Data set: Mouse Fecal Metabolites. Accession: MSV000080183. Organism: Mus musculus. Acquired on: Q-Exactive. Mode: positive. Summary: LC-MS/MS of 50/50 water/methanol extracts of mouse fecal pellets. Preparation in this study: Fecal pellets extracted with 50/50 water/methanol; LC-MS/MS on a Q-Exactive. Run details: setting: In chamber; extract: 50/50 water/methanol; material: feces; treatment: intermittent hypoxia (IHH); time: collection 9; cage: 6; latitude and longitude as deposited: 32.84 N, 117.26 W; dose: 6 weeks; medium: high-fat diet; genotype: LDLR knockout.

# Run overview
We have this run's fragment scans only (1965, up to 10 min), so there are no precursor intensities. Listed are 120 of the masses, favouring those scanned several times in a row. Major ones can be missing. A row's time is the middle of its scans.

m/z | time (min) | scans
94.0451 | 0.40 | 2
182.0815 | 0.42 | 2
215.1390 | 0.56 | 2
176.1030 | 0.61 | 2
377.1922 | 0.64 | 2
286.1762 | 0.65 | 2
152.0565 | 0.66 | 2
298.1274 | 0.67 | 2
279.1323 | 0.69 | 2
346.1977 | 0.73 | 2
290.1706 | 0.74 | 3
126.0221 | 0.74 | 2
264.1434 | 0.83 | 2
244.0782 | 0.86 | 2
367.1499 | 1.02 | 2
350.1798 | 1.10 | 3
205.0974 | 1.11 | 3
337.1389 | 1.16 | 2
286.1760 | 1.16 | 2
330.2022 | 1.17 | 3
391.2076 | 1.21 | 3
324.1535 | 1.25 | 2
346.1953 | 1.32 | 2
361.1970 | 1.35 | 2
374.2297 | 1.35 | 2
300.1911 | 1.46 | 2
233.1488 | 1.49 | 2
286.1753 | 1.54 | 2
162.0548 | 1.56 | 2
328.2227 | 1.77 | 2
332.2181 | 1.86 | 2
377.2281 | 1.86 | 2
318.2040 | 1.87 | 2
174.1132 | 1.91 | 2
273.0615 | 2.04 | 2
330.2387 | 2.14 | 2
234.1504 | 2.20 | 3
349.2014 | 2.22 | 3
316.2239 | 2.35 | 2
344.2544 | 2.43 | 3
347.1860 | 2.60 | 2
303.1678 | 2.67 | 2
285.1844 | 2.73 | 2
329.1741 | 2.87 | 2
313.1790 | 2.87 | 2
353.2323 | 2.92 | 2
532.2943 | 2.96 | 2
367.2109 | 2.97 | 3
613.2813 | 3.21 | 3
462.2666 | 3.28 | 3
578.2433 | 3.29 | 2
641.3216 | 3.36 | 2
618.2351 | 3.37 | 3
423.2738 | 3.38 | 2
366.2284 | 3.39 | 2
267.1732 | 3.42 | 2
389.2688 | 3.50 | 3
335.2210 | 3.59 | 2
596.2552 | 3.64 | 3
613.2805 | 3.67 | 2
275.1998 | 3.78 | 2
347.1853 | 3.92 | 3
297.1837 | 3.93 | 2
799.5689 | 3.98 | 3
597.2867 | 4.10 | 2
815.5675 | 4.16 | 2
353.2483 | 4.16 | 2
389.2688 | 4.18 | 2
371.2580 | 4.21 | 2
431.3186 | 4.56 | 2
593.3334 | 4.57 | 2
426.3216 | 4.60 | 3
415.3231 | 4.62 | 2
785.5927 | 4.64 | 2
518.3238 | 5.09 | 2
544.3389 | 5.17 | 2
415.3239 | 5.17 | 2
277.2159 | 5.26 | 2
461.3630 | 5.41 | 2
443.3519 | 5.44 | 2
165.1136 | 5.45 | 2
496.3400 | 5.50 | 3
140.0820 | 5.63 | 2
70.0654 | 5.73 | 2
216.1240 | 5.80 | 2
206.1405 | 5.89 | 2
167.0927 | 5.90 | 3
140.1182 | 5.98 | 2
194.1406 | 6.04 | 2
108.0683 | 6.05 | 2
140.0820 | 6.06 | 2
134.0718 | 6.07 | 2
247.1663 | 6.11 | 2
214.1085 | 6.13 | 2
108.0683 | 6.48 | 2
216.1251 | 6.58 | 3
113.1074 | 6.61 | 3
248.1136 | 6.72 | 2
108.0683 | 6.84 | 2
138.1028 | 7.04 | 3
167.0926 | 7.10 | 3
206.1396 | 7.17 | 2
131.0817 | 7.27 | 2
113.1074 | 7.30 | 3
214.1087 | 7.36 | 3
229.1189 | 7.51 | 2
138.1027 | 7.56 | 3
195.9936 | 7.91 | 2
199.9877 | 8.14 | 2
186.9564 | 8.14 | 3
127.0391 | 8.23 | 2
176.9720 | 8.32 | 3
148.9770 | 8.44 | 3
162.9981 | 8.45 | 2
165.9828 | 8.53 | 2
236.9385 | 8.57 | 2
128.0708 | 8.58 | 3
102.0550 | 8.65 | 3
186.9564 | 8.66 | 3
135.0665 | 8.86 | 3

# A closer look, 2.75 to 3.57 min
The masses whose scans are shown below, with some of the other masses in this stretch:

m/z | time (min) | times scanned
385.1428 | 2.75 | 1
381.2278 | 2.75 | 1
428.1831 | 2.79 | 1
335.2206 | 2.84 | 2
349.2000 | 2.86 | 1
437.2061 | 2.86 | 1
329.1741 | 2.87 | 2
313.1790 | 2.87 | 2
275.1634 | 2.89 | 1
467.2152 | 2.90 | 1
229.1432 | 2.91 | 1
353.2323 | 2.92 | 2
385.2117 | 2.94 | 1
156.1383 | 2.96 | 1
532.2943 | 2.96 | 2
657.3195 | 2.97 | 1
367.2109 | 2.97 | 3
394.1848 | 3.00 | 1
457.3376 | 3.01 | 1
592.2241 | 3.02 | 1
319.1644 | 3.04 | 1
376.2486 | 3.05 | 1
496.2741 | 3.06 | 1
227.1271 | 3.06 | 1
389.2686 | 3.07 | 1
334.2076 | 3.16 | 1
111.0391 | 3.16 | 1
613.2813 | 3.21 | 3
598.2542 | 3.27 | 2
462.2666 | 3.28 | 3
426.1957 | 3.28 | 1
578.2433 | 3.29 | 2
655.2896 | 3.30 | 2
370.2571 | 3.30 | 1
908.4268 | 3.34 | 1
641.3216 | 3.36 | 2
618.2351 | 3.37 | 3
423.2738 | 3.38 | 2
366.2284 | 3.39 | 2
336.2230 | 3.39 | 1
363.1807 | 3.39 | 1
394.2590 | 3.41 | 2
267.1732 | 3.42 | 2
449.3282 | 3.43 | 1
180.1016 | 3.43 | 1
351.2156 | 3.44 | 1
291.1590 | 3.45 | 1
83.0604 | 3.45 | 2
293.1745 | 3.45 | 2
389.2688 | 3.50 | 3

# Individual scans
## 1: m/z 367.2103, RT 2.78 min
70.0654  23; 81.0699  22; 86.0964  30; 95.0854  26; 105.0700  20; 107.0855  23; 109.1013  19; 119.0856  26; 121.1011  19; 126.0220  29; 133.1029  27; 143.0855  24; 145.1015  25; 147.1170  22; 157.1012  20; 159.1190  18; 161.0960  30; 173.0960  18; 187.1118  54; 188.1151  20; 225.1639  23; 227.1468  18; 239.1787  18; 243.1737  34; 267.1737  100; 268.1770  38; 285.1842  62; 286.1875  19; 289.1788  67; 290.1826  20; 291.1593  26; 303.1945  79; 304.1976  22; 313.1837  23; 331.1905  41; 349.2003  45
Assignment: Mass differences fit H2O to 349.2003, 2 H2O to 331.1905, CH2O2 + H2O to 303.1945. Fragments with one fitting formula: 157.1012 C12H13+, 147.1170 C11H15+, 145.1015 C11H13+, 143.0855 C11H11+, 121.1011 C9H13+, 119.0856 C9H11+, 109.1013 C8H13+, 107.0855 C8H11+, 105.0700 C8H9+, 95.0854 C7H11+, 86.0964 C5H12N+, 81.0699 C6H9+, 70.0654 C4H8N+.

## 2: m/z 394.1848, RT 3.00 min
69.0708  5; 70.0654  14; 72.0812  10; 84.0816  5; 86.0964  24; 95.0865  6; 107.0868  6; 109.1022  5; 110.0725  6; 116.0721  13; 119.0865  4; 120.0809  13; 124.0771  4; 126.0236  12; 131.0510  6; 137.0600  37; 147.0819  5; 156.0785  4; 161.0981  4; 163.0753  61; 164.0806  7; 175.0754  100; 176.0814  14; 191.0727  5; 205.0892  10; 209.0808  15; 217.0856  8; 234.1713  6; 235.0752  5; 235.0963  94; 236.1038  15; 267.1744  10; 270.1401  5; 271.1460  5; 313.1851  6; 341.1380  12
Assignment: The ion is C20H28NO7+.
Peak formulas, by exact mass: 69.0708 = C5H9+ | 95.0865 = C7H11+ | 109.1022 = C8H13+ | 119.0865 = C9H11+ | 137.0600 = C8H9O2+ | 163.0753 = C10H11O2+ | 175.0754 = C11H11O2+ | 205.0892 = C15H11N+• | 209.0808 = C11H13O4+ | 217.0856 = C13H13O3+ | 235.0963 = C13H15O4+ | 236.1038 = C13H16O4+• | 267.1744 = C19H23O+ | 341.1380 = C20H21O5+

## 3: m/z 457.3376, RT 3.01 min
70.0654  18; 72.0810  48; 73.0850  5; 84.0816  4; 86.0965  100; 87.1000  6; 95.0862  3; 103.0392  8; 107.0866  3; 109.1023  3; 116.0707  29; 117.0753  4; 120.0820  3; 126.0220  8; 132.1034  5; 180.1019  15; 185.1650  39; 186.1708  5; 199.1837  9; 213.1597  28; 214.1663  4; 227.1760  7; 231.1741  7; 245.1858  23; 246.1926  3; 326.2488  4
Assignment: Likely formula C23H44N4O5 ([M+H]+, ion C23H45N4O5+).
Peak formulas, by exact mass: 70.0654 = C4H8N+ | 72.0810 = C4H10N+ | 84.0816 = C5H10N+ | 86.0965 = C5H12N+ | 103.0392 = C4H7O3+ | 116.0707 = C5H10NO2+ | 180.1019 = C10H14NO2+ | 185.1650 = C10H21N2O+ | 213.1597 = C11H21N2O2+ | 227.1760 = C12H23N2O2+ | 231.1741 = C16H23O+ | 245.1858 = C12H25N2O3+

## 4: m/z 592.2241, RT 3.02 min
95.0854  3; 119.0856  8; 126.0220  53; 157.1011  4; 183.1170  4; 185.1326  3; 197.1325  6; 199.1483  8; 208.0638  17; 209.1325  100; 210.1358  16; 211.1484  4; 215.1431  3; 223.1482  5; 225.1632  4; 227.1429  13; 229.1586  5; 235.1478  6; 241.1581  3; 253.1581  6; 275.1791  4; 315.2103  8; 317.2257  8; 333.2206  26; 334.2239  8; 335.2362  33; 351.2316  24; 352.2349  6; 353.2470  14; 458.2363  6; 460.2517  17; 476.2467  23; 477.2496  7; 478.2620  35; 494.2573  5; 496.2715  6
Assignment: The ion is C26H42NO10S2+. This ion alone may not settle the call.
Peak formulas, by exact mass: 119.0856 = C9H11+ | 126.0220 = C2H8NO3S+ | 157.1011 = C12H13+ | 183.1170 = C14H15+ | 197.1325 = C15H17+ | 199.1483 = C15H19+ | 208.0638 = C7H14NO4S+ | 209.1325 = C16H17+ | 211.1484 = C16H19+ | 223.1482 = C17H19+ | 225.1632 = C17H21+ | 227.1429 = C16H19O+ | 229.1586 = C16H21O+ | 235.1478 = C18H19+ | 253.1581 = C18H21O+ | 315.2103 = C24H27+ | 317.2257 = C24H29+ | 333.2206 = C24H29O+ | 335.2362 = C24H31O+ | 351.2316 = C24H31O2+ | 353.2470 = C24H33O2+ | 460.2517 = C22H38NO9+ | 476.2467 = C22H38NO10+ | 478.2620 = C22H40NO10+ | 494.2573 = C26H40NO6S+ | 496.2715 = C26H42NO6S+

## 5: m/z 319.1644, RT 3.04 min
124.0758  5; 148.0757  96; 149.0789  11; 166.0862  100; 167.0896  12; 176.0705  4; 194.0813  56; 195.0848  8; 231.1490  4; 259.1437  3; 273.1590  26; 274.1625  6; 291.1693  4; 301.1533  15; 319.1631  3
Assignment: The ion is C17H23N2O4+.
Peak formulas, by exact mass: 124.0758 = C7H10NO+ | 148.0757 = C9H10NO+ | 166.0862 = C9H12NO2+ | 194.0813 = C10H12NO3+ | 231.1490 = C14H19N2O+ | 273.1590 = C16H21N2O2+ | 291.1693 = C16H23N2O3+ | 301.1533 = C17H21N2O3+ | 319.1631 = precursor

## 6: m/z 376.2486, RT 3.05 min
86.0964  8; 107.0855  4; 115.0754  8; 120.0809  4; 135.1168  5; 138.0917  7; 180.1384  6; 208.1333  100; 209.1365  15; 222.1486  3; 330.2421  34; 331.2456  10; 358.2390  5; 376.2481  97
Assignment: Likely formula C22H33NO4 ([M+H]+, ion C22H34NO4+).
Peak formulas, by exact mass: 86.0964 = C5H12N+ | 115.0754 = C6H11O2+ | 135.1168 = C10H15+ | 138.0917 = C8H12NO+ | 180.1384 = C11H18NO+ | 208.1333 = C12H18NO2+ | 330.2421 = C21H32NO2+ | 358.2390 = C22H32NO3+ | 376.2481 = precursor
Structure candidates for C22H33NO4 [M+H]+, most likely first: 12% CC1(C(=O)O)CCCC2(C)C1CCC1(C)C3=C(CCC12)CN(CCO)C3=O (in silico) | 3% CC1(C(=O)O)CCCC2(C)C1CCC1(C)C3=C(CCC12)C(=O)N(CCO)C3 (in silico) | 85% something else

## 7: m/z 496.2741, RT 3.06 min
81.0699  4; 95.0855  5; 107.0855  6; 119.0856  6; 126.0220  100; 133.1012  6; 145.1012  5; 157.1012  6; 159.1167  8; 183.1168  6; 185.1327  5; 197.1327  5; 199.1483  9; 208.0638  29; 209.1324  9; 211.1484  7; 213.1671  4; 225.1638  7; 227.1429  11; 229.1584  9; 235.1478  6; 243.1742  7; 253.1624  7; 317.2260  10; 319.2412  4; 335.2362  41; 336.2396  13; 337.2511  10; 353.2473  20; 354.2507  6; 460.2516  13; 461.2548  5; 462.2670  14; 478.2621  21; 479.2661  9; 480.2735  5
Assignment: The ion is C26H42NO6S+. Likely class: Steroids and steroid derivatives.
Peak formulas, by exact mass: 81.0699 = C6H9+ | 95.0855 = C7H11+ | 107.0855 = C8H11+ | 119.0856 = C9H11+ | 126.0220 = C2H8NO3S+ | 133.1012 = C10H13+ | 145.1012 = C11H13+ | 157.1012 = C12H13+ | 159.1167 = C12H15+ | 183.1168 = C14H15+ | 185.1327 = C14H17+ | 197.1327 = C15H17+ | 199.1483 = C15H19+ | 208.0638 = C7H14NO4S+ | 209.1324 = C16H17+ | 211.1484 = C16H19+ | 213.1671 = C13H25S+ | 225.1638 = C17H21+ | 227.1429 = C16H19O+ | 229.1584 = C16H21O+ | 235.1478 = C18H19+ | 243.1742 = C17H23O+ | 253.1624 = C15H25OS+ | 317.2260 = C24H29+ | 319.2412 = C24H31+ | 335.2362 = C24H31O+ | 337.2511 = C24H33O+ | 353.2473 = C24H33O2+ | 460.2516 = C26H38NO4S+ | 478.2621 = C26H40NO5S+

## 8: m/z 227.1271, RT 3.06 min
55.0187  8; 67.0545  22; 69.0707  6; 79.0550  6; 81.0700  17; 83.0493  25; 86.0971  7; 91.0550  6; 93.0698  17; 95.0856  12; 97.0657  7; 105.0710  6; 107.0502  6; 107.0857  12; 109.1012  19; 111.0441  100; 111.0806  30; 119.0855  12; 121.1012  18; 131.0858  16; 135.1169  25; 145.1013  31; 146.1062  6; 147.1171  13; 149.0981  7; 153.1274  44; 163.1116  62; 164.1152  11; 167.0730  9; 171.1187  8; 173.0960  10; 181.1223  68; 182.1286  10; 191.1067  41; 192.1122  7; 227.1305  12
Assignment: The ion is C12H19O4+.
Peak formulas, by exact mass: 55.0187 = C3H3O+ | 67.0545 = C5H7+ | 69.0707 = C5H9+ | 79.0550 = C6H7+ | 81.0700 = C6H9+ | 83.0493 = C5H7O+ | 91.0550 = C7H7+ | 93.0698 = C7H9+ | 95.0856 = C7H11+ | 97.0657 = C6H9O+ | 107.0857 = C8H11+ | 109.1012 = C8H13+ | 111.0441 = C6H7O2+ | 111.0806 = C7H11O+ | 119.0855 = C9H11+ | 121.1012 = C9H13+ | 131.0858 = C10H11+ | 135.1169 = C10H15+ | 145.1013 = C11H13+ | 147.1171 = C11H15+ | 153.1274 = C10H17O+ | 163.1116 = C11H15O+ | 173.0960 = C12H13O+ | 181.1223 = C11H17O2+ | 191.1067 = C12H15O2+ | 227.1305 = precursor

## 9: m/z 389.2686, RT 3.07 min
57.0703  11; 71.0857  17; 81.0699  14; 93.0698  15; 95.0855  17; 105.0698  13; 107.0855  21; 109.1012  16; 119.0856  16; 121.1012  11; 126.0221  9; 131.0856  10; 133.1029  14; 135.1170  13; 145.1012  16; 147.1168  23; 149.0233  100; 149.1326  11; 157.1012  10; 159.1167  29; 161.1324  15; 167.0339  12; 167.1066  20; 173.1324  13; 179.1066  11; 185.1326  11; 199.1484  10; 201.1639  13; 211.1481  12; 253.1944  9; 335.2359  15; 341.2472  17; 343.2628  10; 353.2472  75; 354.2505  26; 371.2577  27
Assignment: Likely formula C24H36O4 ([M+H]+, ion C24H37O4+).
Peak formulas, by exact mass: 57.0703 = C4H9+ | 71.0857 = C5H11+ | 81.0699 = C6H9+ | 93.0698 = C7H9+ | 95.0855 = C7H11+ | 105.0698 = C8H9+ | 107.0855 = C8H11+ | 109.1012 = C8H13+ | 119.0856 = C9H11+ | 121.1012 = C9H13+ | 131.0856 = C10H11+ | 135.1170 = C10H15+ | 145.1012 = C11H13+ | 147.1168 = C11H15+ | 149.0233 = C8H5O3+ | 149.1326 = C11H17+ | 157.1012 = C12H13+ | 159.1167 = C12H15+ | 161.1324 = C12H17+ | 167.0339 = C8H7O4+ | 167.1066 = C10H15O2+ | 173.1324 = C13H17+ | 179.1066 = C11H15O2+ | 185.1326 = C14H17+ | 199.1484 = C15H19+ | 201.1639 = C15H21+ | 211.1481 = C16H19+ | 253.1944 = C19H25+ | 335.2359 = C24H31O+ | 341.2472 = C23H33O2+ | 343.2628 = C23H35O2+ | 353.2472 = C24H33O2+ | 371.2577 = C24H35O3+
Structure candidates for C24H36O4 [M+H]+, most likely first: 6% 3,12-Diketocholanic acid, CC(CCC(=O)O)C1CCC2C3CCC4CC(=O)CCC4(C)C3CC(=O)C12C | 6% CC(=O)OC1CCC2(C)C(CC=C3C2CCC2(C)C3CCC2C(C)C(=O)O)C1 | 88% something else

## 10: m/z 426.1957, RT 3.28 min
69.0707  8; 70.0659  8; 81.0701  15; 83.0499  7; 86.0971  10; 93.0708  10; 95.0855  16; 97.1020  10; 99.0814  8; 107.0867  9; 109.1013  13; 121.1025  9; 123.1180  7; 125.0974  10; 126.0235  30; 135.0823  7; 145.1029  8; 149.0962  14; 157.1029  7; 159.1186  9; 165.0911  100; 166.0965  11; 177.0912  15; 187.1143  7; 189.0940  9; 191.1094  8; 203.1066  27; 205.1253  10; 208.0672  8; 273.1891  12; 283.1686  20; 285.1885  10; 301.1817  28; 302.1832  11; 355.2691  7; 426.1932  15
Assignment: The ion is C21H32NO6S+.
Peak formulas, by exact mass: 69.0707 = C5H9+ | 70.0659 = C4H8N+ | 81.0701 = C6H9+ | 83.0499 = C5H7O+ | 86.0971 = C5H12N+ | 93.0708 = C7H9+ | 95.0855 = C7H11+ | 97.1020 = C7H13+ | 99.0814 = C6H11O+ | 109.1013 = C8H13+ | 149.0962 = C10H13O+ | 165.0911 = C10H13O2+ | 177.0912 = C11H13O2+ | 187.1143 = C10H19OS+ | 189.0940 = C9H17O2S+ | 191.1094 = C9H19O2S+ | 203.1066 = C13H15O2+ | 205.1253 = C10H21O2S+ | 273.1891 = C15H29O2S+ | 283.1686 = C19H23O2+ | 285.1885 = C16H29O2S+ | 426.1932 = precursor

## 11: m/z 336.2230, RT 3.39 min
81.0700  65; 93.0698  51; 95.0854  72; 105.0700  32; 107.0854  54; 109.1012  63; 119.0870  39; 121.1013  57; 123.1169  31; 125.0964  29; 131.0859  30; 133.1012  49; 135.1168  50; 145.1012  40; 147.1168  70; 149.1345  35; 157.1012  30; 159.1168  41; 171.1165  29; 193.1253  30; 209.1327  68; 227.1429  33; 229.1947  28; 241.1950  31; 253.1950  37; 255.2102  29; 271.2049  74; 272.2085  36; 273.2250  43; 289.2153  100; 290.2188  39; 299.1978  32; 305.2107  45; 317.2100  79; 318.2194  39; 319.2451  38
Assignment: Tentative composition C20H31O4+. The selected precursor is its M+1 isotope peak.

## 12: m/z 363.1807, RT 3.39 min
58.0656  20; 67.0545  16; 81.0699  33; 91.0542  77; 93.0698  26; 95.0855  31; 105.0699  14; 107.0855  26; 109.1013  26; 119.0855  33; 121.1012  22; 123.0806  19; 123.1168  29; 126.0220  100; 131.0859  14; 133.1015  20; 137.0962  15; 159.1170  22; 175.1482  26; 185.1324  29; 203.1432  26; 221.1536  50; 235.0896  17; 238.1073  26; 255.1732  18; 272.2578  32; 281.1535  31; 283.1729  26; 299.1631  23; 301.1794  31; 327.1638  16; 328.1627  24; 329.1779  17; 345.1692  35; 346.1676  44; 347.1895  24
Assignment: Likely formula C20H26O6 ([M+H]+, ion C20H27O6+).
Peak formulas, by exact mass: 67.0545 = C5H7+ | 81.0699 = C6H9+ | 91.0542 = C7H7+ | 93.0698 = C7H9+ | 95.0855 = C7H11+ | 105.0699 = C8H9+ | 107.0855 = C8H11+ | 109.1013 = C8H13+ | 119.0855 = C9H11+ | 121.1012 = C9H13+ | 123.0806 = C8H11O+ | 123.1168 = C9H15+ | 131.0859 = C10H11+ | 133.1015 = C10H13+ | 137.0962 = C9H13O+ | 159.1170 = C12H15+ | 175.1482 = C13H19+ | 185.1324 = C14H17+ | 203.1432 = C14H19O+ | 221.1536 = C14H21O2+ | 255.1732 = C18H23O+ | 281.1535 = C19H21O2+ | 299.1631 = C19H23O3+ | 301.1794 = C19H25O3+ | 345.1692 = C20H25O5+

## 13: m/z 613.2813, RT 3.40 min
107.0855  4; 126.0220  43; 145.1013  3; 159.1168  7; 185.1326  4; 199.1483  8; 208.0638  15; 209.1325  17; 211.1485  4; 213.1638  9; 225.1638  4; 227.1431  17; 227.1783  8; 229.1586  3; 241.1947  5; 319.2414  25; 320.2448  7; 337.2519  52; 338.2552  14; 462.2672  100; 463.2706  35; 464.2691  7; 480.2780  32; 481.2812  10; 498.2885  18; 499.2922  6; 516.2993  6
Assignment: [M+NH4]+ of C26H45NO10S2; a weak lead is 3-Sulfocholyltaurine, CC(CCC(=O)NCCS(=O)(=O)O)C1CCC2C3C(O)CC4CC(OS(=O)(=O)O)CCC4(C)C3CC(O)C12C or something close to it. Likely class: Steroids and steroid derivatives.
Peak formulas, by exact mass: 126.0220 = C2H8NO3S+ | 159.1168 = C12H15+ | 185.1326 = C14H17+ | 199.1483 = C15H19+ | 208.0638 = C7H14NO4S+ | 213.1638 = C16H21+ | 227.1431 = C16H19O+ | 227.1783 = C17H23+ | 241.1947 = C18H25+ | 462.2672 = C22H40NO9+ | 480.2780 = C22H42NO10+ | 516.2993 = C26H46NO7S+
Structure candidates for C26H45NO10S2 [M+NH4]+, most likely first: 28% 3-Sulfocholyltaurine, CC(CCC(=O)NCCS(=O)(=O)O)C1CCC2C3C(O)CC4CC(OS(=O)(=O)O)CCC4(C)C3CC(O)C12C | 14% CC(CCC(=O)NCCS(=O)(=O)O)C1CCC2C3C(OS(=O)(=O)O)CC4CC(O)CCC4(C)C3CC(O)C12C | 3% CC(CCC(=O)NCCS(=O)(=O)O)C1CCC2C3C(O)CC4CC(O)CCC4(C)C3CC(OS(=O)(=O)O)C12C (in silico) | 55% something else

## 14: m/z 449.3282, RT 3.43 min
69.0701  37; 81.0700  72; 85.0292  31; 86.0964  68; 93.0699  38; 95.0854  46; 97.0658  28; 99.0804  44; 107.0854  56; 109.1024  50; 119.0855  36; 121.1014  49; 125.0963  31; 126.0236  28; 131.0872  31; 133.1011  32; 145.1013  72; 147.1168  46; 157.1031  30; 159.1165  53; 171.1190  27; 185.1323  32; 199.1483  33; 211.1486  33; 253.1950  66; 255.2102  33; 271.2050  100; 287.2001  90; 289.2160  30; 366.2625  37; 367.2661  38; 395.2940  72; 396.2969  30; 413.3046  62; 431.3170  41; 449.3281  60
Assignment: Mass differences fit H2O to 431.3170. Fragments with one fitting formula: 159.1165 C12H15+, 147.1168 C11H15+, 145.1013 C11H13+, 133.1011 C10H13+, 121.1014 C9H13+, 119.0855 C9H11+, 107.0854 C8H11+, 97.0658 C6H9O+, 95.0854 C7H11+, 93.0699 C7H9+, 86.0964 C5H12N+, 85.0292 C4H5O2+, 81.0700 C6H9+, 69.0701 C5H9+.

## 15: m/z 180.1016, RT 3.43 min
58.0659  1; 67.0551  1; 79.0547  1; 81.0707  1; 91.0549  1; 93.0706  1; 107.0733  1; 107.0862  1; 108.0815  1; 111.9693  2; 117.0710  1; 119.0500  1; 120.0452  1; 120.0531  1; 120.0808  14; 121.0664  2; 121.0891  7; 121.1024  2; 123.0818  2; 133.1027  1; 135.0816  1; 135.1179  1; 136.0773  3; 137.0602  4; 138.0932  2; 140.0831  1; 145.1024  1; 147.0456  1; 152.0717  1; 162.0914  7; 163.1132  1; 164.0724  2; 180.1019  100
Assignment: Likely formula C10H13NO2 ([M+H]+, ion C10H14NO2+).
Peak formulas, by exact mass: 58.0659 = C3H8N+ | 67.0551 = C5H7+ | 79.0547 = C6H7+ | 81.0707 = C6H9+ | 91.0549 = C7H7+ | 93.0706 = C7H9+ | 107.0862 = C8H11+ | 108.0815 = C7H10N+ | 119.0500 = C8H7O+ | 120.0452 = C7H6NO+ | 120.0808 = C8H10N+ | 121.0891 = C8H11N+• | 137.0602 = C8H9O2+ | 162.0914 = C10H12NO+ | 180.1019 = precursor

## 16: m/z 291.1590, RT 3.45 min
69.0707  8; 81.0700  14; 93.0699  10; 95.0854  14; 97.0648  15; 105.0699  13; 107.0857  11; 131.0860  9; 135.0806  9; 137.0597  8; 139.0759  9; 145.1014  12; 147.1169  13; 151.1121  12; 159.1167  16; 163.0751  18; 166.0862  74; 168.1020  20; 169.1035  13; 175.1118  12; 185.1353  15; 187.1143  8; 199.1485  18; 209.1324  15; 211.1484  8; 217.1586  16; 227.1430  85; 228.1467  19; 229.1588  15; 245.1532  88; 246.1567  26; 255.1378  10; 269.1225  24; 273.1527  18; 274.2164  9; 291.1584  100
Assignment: Likely formula C17H22O4 ([M+H]+, ion C17H23O4+).
Peak formulas, by exact mass: 69.0707 = C5H9+ | 81.0700 = C6H9+ | 93.0699 = C7H9+ | 95.0854 = C7H11+ | 97.0648 = C6H9O+ | 105.0699 = C8H9+ | 107.0857 = C8H11+ | 131.0860 = C10H11+ | 135.0806 = C9H11O+ | 137.0597 = C8H9O2+ | 139.0759 = C8H11O2+ | 145.1014 = C11H13+ | 147.1169 = C11H15+ | 151.1121 = C10H15O+ | 159.1167 = C12H15+ | 163.0751 = C10H11O2+ | 175.1118 = C12H15O+ | 199.1485 = C15H19+ | 209.1324 = C16H17+ | 211.1484 = C16H19+ | 217.1586 = C15H21O+ | 227.1430 = C16H19O+ | 229.1588 = C16H21O+ | 245.1532 = C16H21O2+ | 255.1378 = C17H19O2+ | 291.1584 = precursor

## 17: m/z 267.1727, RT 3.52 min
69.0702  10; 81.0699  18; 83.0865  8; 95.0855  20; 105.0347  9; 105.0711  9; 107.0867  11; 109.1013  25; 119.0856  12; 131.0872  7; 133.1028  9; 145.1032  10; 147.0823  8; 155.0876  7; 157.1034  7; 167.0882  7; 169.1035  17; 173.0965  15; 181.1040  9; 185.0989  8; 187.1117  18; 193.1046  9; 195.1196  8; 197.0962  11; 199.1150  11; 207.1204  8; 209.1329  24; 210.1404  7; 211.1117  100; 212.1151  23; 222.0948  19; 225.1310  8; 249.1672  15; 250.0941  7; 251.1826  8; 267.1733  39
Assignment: Likely formula C19H24O2 ([M+H-H2O]+, ion C19H23O+). A better scan would help confirm this.
Peak formulas, by exact mass: 69.0702 = C5H9+ | 81.0699 = C6H9+ | 83.0865 = C6H11+ | 95.0855 = C7H11+ | 109.1013 = C8H13+ | 119.0856 = C9H11+ | 173.0965 = C12H13O+ | 187.1117 = C13H15O+ | 197.0962 = C14H13O+ | 209.1329 = C16H17+ | 211.1117 = C15H15O+ | 267.1733 = precursor
Structure candidates for C19H24O2 [M+H-H2O]+, most likely first: 43% Methyltrienolone, CC1(O)CCC2C3CCC4=CC(=O)CCC4=C3C=CC21C | 57% something else

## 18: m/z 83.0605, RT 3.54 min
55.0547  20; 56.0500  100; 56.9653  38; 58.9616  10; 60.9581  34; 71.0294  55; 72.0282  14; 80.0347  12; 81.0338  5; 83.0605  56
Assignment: The ion is C4H7N2+. A better scan would help confirm this.

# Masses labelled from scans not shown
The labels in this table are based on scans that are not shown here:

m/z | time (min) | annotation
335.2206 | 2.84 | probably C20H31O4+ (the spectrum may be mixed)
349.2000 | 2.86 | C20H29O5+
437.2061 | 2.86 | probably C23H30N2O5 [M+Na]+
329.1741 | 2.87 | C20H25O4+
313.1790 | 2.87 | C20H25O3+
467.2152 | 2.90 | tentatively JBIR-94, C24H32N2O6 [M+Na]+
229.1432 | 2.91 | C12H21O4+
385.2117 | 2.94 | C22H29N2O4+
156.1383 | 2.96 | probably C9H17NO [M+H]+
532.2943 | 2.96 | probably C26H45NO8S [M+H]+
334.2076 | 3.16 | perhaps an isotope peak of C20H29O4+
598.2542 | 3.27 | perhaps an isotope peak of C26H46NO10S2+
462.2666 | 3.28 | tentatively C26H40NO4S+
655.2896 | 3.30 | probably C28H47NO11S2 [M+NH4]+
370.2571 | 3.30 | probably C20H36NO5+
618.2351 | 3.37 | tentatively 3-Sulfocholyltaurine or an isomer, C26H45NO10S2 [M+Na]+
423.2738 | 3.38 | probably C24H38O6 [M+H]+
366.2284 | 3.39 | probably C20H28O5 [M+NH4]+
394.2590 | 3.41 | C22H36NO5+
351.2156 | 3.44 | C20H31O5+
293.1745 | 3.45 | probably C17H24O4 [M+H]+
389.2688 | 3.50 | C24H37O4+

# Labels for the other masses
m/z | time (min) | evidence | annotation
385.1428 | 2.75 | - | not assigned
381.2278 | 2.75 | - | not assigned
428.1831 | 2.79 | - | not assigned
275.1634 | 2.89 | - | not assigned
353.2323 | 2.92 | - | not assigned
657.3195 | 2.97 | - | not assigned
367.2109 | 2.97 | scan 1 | not assigned
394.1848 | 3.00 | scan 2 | C20H28NO7+
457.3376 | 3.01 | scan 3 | probably C23H44N4O5 [M+H]+
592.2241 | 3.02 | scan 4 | probably C26H42NO10S2+
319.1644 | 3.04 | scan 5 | C17H23N2O4+
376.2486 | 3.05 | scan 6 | probably C22H33NO4 [M+H]+
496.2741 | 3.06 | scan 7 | C26H42NO6S+
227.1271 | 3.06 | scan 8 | C12H19O4+
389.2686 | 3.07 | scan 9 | probably C24H36O4 [M+H]+
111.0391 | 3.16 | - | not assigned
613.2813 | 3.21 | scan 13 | tentatively 3-Sulfocholyltaurine or an isomer, C26H45NO10S2 [M+NH4]+
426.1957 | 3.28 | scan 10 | C21H32NO6S+
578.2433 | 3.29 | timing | probably [M+H-H2O]+ of the molecule that gives 613.2813 (tentatively 3-Sulfocholyltaurine or an isomer)
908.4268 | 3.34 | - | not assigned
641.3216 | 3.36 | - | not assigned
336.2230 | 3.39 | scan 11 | perhaps an isotope peak of C20H31O4+
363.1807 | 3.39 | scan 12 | probably C20H26O6 [M+H]+
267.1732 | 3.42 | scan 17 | probably C19H24O2 [M+H-H2O]+
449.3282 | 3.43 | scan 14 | not assigned
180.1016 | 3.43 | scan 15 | probably C10H13NO2 [M+H]+
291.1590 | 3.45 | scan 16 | probably C17H22O4 [M+H]+
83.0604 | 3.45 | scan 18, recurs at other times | probably C4H7N2+ (perhaps background, or a peak's tail)

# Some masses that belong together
- At 3.21 min, 2 masses probably come from one molecule, tentatively 3-Sulfocholyltaurine or an isomer (C26H45NO10S2): 613.2813 [M+NH4]+ and 578.2433 [M+H-H2O]+.